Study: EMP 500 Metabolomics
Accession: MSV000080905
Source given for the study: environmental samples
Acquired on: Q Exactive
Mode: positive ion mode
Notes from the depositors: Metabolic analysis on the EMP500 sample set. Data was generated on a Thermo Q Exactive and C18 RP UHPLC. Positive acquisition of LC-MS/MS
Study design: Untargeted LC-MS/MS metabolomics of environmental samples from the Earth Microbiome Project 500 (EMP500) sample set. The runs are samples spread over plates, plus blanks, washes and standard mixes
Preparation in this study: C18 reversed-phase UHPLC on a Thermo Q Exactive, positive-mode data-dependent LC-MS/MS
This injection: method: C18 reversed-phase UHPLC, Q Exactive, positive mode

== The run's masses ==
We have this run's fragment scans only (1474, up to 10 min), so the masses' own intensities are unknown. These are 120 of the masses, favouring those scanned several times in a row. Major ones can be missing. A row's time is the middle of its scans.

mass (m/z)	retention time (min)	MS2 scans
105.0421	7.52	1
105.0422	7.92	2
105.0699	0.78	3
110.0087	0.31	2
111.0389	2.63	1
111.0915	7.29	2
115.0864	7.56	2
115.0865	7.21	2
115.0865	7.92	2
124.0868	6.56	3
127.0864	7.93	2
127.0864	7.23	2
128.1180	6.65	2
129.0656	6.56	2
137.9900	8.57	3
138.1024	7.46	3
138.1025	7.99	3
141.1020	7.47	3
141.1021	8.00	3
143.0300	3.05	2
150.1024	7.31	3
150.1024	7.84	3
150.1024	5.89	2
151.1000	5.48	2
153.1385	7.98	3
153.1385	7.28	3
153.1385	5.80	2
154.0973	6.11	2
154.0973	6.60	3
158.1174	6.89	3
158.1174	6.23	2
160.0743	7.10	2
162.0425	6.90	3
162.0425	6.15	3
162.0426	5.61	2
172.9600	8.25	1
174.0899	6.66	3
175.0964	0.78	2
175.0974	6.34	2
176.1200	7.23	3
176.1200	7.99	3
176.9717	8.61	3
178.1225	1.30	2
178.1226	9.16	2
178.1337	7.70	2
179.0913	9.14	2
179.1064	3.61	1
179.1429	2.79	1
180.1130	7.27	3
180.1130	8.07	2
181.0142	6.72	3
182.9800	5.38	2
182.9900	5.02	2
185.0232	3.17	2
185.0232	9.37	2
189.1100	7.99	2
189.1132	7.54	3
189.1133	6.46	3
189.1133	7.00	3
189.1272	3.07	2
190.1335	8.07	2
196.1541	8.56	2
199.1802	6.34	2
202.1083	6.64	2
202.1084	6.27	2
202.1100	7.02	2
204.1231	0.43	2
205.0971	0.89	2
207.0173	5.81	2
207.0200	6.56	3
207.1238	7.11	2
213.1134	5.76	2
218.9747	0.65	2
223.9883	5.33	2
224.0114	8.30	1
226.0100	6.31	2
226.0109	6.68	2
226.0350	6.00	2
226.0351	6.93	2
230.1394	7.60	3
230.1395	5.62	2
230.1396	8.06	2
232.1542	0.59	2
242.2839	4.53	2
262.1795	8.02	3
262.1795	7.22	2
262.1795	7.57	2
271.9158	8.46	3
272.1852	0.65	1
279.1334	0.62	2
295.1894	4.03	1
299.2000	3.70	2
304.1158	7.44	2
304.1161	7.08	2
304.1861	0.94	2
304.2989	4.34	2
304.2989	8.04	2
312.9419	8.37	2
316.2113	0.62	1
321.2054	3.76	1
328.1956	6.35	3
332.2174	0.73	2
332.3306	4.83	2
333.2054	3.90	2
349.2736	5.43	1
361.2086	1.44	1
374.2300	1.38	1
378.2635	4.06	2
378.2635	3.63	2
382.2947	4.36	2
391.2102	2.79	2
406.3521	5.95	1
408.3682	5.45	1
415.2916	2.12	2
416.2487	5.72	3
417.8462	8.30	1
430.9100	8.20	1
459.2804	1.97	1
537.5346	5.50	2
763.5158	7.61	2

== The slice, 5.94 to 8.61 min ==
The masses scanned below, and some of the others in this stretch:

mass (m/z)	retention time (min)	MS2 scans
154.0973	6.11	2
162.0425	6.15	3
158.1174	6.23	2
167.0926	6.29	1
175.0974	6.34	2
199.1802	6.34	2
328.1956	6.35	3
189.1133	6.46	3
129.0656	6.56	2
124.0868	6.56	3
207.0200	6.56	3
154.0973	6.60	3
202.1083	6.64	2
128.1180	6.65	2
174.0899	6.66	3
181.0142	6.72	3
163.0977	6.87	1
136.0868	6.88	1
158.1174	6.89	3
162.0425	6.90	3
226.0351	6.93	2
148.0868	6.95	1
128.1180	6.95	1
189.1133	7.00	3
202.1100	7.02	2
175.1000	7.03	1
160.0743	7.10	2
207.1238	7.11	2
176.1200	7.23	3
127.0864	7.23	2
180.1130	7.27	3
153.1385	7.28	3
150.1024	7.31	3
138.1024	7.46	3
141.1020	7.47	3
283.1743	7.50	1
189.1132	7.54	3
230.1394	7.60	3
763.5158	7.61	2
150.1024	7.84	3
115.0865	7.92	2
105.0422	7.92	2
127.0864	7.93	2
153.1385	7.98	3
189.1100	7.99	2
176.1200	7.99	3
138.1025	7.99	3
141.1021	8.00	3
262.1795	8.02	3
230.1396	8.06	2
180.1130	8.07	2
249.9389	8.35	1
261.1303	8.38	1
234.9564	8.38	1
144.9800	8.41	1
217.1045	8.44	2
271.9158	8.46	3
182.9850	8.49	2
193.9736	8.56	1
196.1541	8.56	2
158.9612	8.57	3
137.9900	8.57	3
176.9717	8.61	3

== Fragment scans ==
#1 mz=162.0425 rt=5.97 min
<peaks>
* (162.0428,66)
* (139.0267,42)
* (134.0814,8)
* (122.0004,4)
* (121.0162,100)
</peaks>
Reads as calcium adduct ion (CaC2H10N4O2+).

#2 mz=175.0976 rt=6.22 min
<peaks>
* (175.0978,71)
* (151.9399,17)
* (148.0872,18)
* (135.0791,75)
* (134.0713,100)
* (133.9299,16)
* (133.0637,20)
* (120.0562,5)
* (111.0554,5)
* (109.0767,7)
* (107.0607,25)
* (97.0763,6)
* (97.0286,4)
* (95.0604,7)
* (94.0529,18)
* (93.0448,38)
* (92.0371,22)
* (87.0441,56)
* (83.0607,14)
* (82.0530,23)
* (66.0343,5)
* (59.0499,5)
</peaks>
The ion is C9H11N4+.
Fragment ions:
66.0343: C4H4N+
83.0607: C4H7N2+ loss of C5H4N2
92.0371: C5H4N2+•
93.0448: C5H5N2+ loss of C4H6N2
94.0529: C5H6N2+•
95.0604: C5H7N2+ loss of C4H4N2
97.0763: C5H9N2+ loss of C4H2N2
107.0607: C6H7N2+ loss of C3H4N2
109.0767: C6H9N2+ loss of C3H2N2
120.0562: C6H6N3+ loss of C3H5N
133.0637: C7H7N3+•
134.0713: C7H8N3+ loss of C2H3N
135.0791: C7H9N3+•
148.0872: C8H10N3+ loss of HCN
175.0978: C9H11N4+ (precursor)

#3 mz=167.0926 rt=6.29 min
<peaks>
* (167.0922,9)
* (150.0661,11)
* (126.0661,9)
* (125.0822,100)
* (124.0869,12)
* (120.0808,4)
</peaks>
The ion is C7H11N4O+. Class: Organonitrogen compounds.
Fragment ions:
124.0869: C6H10N3+ loss of HNCO
125.0822: C5H9N4+ loss of C2H2O
126.0661: C5H8N3O+ loss of C2H3N
150.0661: C7H8N3O+ loss of NH3
167.0922: C7H11N4O+ (precursor)

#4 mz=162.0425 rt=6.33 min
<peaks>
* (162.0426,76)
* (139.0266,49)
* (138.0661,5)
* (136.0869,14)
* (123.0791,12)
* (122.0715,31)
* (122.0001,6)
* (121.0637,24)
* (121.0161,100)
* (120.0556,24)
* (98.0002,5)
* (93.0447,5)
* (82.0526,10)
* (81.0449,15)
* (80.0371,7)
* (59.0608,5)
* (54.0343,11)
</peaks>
The ion is C6H9KN3+. Another ion of the same compound would help confirm this.
Fragment ions:
54.0343: C3H4N+
59.0608: C2H7N2+
81.0449: C4H5N2+ loss of C2H4KN
93.0447: C5H5N2+ loss of CH4KN
121.0161: C4H6KN2+ loss of C2H3N
122.0715: C6H8N3+ loss of HK
123.0791: C6H9N3+•
162.0426: C6H9KN3+ (precursor)

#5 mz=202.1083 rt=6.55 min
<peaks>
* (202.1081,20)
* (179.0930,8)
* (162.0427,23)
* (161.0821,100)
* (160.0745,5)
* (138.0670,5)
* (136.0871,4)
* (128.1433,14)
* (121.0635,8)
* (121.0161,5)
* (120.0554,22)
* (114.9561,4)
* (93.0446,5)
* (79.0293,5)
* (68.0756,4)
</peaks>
The ion is C10H12N5+.
Fragment ions:
79.0293: C4H3N2+
93.0446: C5H5N2+
120.0554: C6H6N3+ loss of C4H6N2
136.0871: C7H10N3+ loss of C3H2N2
161.0821: C8H9N4+ loss of C2H3N
202.1081: C10H12N5+ (precursor)

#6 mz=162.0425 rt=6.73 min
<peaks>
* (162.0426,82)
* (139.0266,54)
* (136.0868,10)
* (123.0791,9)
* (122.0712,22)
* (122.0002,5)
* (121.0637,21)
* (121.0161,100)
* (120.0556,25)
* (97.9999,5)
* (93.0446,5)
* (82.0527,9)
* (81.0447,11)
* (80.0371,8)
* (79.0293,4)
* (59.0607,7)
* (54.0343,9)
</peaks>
The ion is C6H9KN3+. Another ion of the same compound would help confirm this.
Fragment ions:
54.0343: C3H4N+
59.0607: C2H7N2+
79.0293: C4H3N2+ loss of C2H6KN
81.0447: C4H5N2+ loss of C2H4KN
93.0446: C5H5N2+ loss of CH4KN
121.0161: C4H6KN2+ loss of C2H3N
122.0712: C6H8N3+ loss of HK
162.0426: C6H9KN3+ (precursor)

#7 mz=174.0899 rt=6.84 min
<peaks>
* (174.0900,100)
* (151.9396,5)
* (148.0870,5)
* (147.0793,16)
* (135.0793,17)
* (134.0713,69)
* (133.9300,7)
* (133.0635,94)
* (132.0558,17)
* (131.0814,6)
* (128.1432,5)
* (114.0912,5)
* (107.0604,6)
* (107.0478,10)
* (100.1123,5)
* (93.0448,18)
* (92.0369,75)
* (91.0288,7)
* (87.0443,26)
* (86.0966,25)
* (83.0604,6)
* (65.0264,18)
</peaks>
Mass differences fit HCN to 147.0793. Fragments with one fitting formula: 134.0713 C7H8N3+, 107.0604 C6H7N2+, 86.0966 C5H12N+. No confident formula. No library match.

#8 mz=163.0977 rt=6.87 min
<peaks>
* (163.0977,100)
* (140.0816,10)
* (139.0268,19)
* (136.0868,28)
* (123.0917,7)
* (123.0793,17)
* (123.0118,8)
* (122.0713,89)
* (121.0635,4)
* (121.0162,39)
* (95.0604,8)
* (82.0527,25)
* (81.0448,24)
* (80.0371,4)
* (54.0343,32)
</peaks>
The ion is C8H11N4+.
Fragment ions:
54.0343: C3H4N+
81.0448: C4H5N2+ loss of C4H6N2
95.0604: C5H7N2+ loss of C3H4N2
122.0713: C6H8N3+ loss of C2H3N
123.0793: C6H9N3+•
123.0917: C7H11N2+ loss of CN2
136.0868: C7H10N3+ loss of HCN
163.0977: C8H11N4+ (precursor)

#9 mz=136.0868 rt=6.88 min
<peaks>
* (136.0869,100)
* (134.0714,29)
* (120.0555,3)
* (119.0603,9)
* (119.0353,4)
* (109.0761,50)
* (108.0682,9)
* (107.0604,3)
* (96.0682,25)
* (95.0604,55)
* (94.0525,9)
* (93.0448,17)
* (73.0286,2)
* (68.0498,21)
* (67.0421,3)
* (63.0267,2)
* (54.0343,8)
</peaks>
The ion is C7H10N3+.
Fragment ions:
54.0343: C3H4N+ loss of C4H6N2
68.0498: C4H6N+ loss of C3H4N2
93.0448: C5H5N2+ loss of C2H5N
94.0525: C5H6N2+•
95.0604: C5H7N2+ loss of C2H3N
107.0604: C6H7N2+ loss of CH3N
108.0682: C6H8N2+•
109.0761: C6H9N2+ loss of HCN
119.0603: C7H7N2+ loss of NH3
120.0555: C6H6N3+ loss of CH4
136.0869: C7H10N3+ (precursor)

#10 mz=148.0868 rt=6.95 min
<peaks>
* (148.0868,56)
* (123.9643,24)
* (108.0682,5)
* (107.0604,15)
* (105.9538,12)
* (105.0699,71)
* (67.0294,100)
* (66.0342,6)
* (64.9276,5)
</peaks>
Ion formula probably C8H10N3+.
Fragment ions:
66.0342: C4H4N+ loss of C4H6N2
67.0294: C3H3N2+ loss of C5H7N
107.0604: C6H7N2+ loss of C2H3N
148.0868: C8H10N3+ (precursor)

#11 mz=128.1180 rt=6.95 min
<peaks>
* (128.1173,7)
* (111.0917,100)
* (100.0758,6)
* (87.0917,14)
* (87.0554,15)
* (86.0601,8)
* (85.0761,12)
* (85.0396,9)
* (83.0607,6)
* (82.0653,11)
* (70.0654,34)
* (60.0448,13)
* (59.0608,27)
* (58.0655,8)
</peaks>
The ion is C6H14N3+.
Fragment ions:
58.0655: C3H8N+ loss of C3H6N2
59.0608: C2H7N2+ loss of C4H7N
70.0654: C4H8N+ loss of C2H6N2
82.0653: C5H8N+ loss of CH6N2
83.0607: C4H7N2+ loss of C2H7N
85.0761: C4H9N2+ loss of C2H5N
87.0917: C4H11N2+ loss of C2H3N
111.0917: C6H11N2+ loss of NH3
128.1173: C6H14N3+ (precursor)

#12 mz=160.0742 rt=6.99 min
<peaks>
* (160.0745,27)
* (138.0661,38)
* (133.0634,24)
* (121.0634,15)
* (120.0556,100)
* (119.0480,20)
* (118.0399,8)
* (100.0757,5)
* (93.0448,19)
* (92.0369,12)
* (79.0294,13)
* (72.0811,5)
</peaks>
Mass differences fit HCN to 133.0634. Fragments with one fitting formula: 120.0556 C6H6N3+, 118.0399 C6H4N3+, 93.0448 C5H5N2+, 72.0811 C4H10N+. No confident formula. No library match.

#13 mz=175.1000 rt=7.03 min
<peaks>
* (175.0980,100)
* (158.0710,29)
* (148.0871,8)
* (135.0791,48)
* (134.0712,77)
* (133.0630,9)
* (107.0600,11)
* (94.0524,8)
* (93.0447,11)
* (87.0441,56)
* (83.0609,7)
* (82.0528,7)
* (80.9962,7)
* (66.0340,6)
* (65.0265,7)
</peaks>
The ion is C9H11N4+.
Fragment ions:
66.0340: C4H4N+
83.0609: C4H7N2+ loss of C5H4N2
93.0447: C5H5N2+ loss of C4H6N2
94.0524: C5H6N2+•
107.0600: C6H7N2+ loss of C3H4N2
133.0630: C7H7N3+•
134.0712: C7H8N3+ loss of C2H3N
135.0791: C7H9N3+•
148.0871: C8H10N3+ loss of HCN
158.0710: C9H8N3+ loss of NH3
175.0980: C9H11N4+ (precursor)

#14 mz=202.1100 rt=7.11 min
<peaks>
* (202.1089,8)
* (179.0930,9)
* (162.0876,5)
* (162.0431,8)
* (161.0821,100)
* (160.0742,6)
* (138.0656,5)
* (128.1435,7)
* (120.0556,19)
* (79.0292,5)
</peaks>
The ion is C10H12N5+.
Fragment ions:
79.0292: C4H3N2+
120.0556: C6H6N3+ loss of C4H6N2
161.0821: C8H9N4+ loss of C2H3N
202.1089: C10H12N5+ (precursor)

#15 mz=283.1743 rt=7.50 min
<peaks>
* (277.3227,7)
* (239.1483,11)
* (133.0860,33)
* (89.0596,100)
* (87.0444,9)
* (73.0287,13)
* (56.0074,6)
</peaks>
[M+H]+ of C12H26O7; probably Hexaethylene glycol, OCCOCCOCCOCCOCCOCCO or a near isomer. Class: Organooxygen compounds.
Possible structures for C12H26O7 [M+H]+ (probability):
Hexaethylene glycol, OCCOCCOCCOCCOCCOCCO, p=43%
other, p=57%
Fragment ions:
73.0287: C3H5O2+
87.0444: C4H7O2+
89.0596: C4H9O2+
133.0860: C6H13O3+
239.1483: C10H23O6+ loss of C2H4O

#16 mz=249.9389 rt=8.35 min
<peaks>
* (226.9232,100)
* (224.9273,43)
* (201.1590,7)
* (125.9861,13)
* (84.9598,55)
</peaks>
Likely inorganic or metal-containing ion.

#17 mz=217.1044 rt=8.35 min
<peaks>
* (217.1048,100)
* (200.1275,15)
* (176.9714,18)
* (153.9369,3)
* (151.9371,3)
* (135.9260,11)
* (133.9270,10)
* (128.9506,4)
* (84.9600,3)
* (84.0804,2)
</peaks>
Likely inorganic or metal-containing ion. This scan alone may not settle the call.

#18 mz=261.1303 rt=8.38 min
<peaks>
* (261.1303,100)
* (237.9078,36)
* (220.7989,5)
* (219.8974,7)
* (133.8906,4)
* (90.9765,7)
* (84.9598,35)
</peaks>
The ion is C10H22NaO6+. Another ion of the same compound would help confirm this.

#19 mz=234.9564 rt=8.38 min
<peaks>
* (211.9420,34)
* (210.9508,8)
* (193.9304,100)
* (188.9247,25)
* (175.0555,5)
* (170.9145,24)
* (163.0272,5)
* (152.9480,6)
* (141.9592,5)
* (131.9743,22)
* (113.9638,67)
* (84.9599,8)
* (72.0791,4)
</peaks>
Likely inorganic or metal-containing ion.

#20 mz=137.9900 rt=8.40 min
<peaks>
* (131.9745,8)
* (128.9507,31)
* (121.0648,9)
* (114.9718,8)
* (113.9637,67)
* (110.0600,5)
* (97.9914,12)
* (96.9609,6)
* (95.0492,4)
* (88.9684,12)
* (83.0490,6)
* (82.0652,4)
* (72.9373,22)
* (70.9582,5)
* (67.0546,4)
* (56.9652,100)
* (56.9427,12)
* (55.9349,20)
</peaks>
Likely inorganic or metal-containing ion.

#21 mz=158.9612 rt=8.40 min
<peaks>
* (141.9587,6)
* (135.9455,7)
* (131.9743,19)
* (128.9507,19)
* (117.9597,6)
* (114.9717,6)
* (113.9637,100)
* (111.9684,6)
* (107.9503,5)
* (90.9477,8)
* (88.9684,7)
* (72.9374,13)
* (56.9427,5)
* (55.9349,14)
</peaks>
Likely inorganic or metal-containing ion.

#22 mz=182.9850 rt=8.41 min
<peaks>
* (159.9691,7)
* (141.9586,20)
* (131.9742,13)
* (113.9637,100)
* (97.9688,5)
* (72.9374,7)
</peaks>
Likely inorganic or metal-containing ion.

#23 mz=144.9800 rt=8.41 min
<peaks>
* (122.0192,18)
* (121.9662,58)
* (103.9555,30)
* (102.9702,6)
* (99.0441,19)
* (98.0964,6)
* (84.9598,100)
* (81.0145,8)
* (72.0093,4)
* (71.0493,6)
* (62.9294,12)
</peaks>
Likely inorganic or metal-containing ion. This scan alone may not settle the call.

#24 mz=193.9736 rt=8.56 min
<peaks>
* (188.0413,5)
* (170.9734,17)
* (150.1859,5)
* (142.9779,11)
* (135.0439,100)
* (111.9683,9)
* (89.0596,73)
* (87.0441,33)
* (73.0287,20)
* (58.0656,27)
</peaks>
Likely inorganic or metal-containing ion. This scan alone may not settle the call.

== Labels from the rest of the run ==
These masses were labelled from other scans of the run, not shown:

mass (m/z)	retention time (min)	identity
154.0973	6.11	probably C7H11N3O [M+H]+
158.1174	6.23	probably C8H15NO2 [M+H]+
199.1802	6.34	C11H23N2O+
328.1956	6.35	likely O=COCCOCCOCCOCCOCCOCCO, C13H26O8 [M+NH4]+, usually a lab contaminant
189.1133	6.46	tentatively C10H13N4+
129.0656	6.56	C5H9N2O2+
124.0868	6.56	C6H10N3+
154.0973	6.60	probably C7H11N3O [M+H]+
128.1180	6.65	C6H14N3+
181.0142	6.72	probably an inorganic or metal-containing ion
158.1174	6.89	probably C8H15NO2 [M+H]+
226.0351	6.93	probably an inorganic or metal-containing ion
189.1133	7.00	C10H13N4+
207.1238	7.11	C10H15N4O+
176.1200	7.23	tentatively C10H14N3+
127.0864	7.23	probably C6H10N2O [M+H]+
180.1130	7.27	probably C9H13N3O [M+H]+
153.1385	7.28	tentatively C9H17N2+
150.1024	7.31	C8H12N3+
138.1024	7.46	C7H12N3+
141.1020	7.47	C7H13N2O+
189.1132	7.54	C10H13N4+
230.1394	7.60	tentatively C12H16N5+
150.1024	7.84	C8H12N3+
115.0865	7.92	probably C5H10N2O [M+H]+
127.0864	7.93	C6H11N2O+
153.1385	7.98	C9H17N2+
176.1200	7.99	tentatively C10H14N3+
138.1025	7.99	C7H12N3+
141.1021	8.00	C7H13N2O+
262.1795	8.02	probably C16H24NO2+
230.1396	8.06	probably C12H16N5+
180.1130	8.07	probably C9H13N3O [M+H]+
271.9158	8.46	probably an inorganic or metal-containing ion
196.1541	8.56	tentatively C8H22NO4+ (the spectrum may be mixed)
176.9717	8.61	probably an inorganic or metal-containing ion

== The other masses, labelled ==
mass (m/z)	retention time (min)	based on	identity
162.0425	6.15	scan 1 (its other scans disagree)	probably a calcium adduct ion
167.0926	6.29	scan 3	C7H11N4O+
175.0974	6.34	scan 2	C9H11N4+
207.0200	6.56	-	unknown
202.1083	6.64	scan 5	C10H12N5+
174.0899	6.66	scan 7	unknown
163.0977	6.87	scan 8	C8H11N4+
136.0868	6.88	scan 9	C7H10N3+
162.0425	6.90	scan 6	probably C6H9KN3+
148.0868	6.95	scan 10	tentatively C8H10N3+
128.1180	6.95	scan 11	C6H14N3+
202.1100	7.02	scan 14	C10H12N5+
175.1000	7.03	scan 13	C9H11N4+
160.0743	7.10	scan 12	unknown
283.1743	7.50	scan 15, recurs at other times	likely Hexaethylene glycol or an isomer, C12H26O7 [M+H]+, usually a lab contaminant (perhaps background, or a peak's tail)
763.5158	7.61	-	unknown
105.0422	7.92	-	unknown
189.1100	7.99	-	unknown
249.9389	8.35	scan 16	probably an inorganic or metal-containing ion
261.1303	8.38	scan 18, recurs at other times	probably C10H22NaO6+ (perhaps background, or a peak's tail)
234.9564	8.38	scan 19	probably an inorganic or metal-containing ion
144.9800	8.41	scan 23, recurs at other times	probably an inorganic or metal-containing ion (perhaps background, or a peak's tail)
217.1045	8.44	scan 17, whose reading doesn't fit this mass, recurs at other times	unknown (perhaps background, or a peak's tail)
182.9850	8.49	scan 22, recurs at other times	probably an inorganic or metal-containing ion (perhaps background, or a peak's tail)
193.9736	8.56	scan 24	probably an inorganic or metal-containing ion
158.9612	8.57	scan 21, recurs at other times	probably an inorganic or metal-containing ion (perhaps background, or a peak's tail)
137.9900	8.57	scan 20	probably an inorganic or metal-containing ion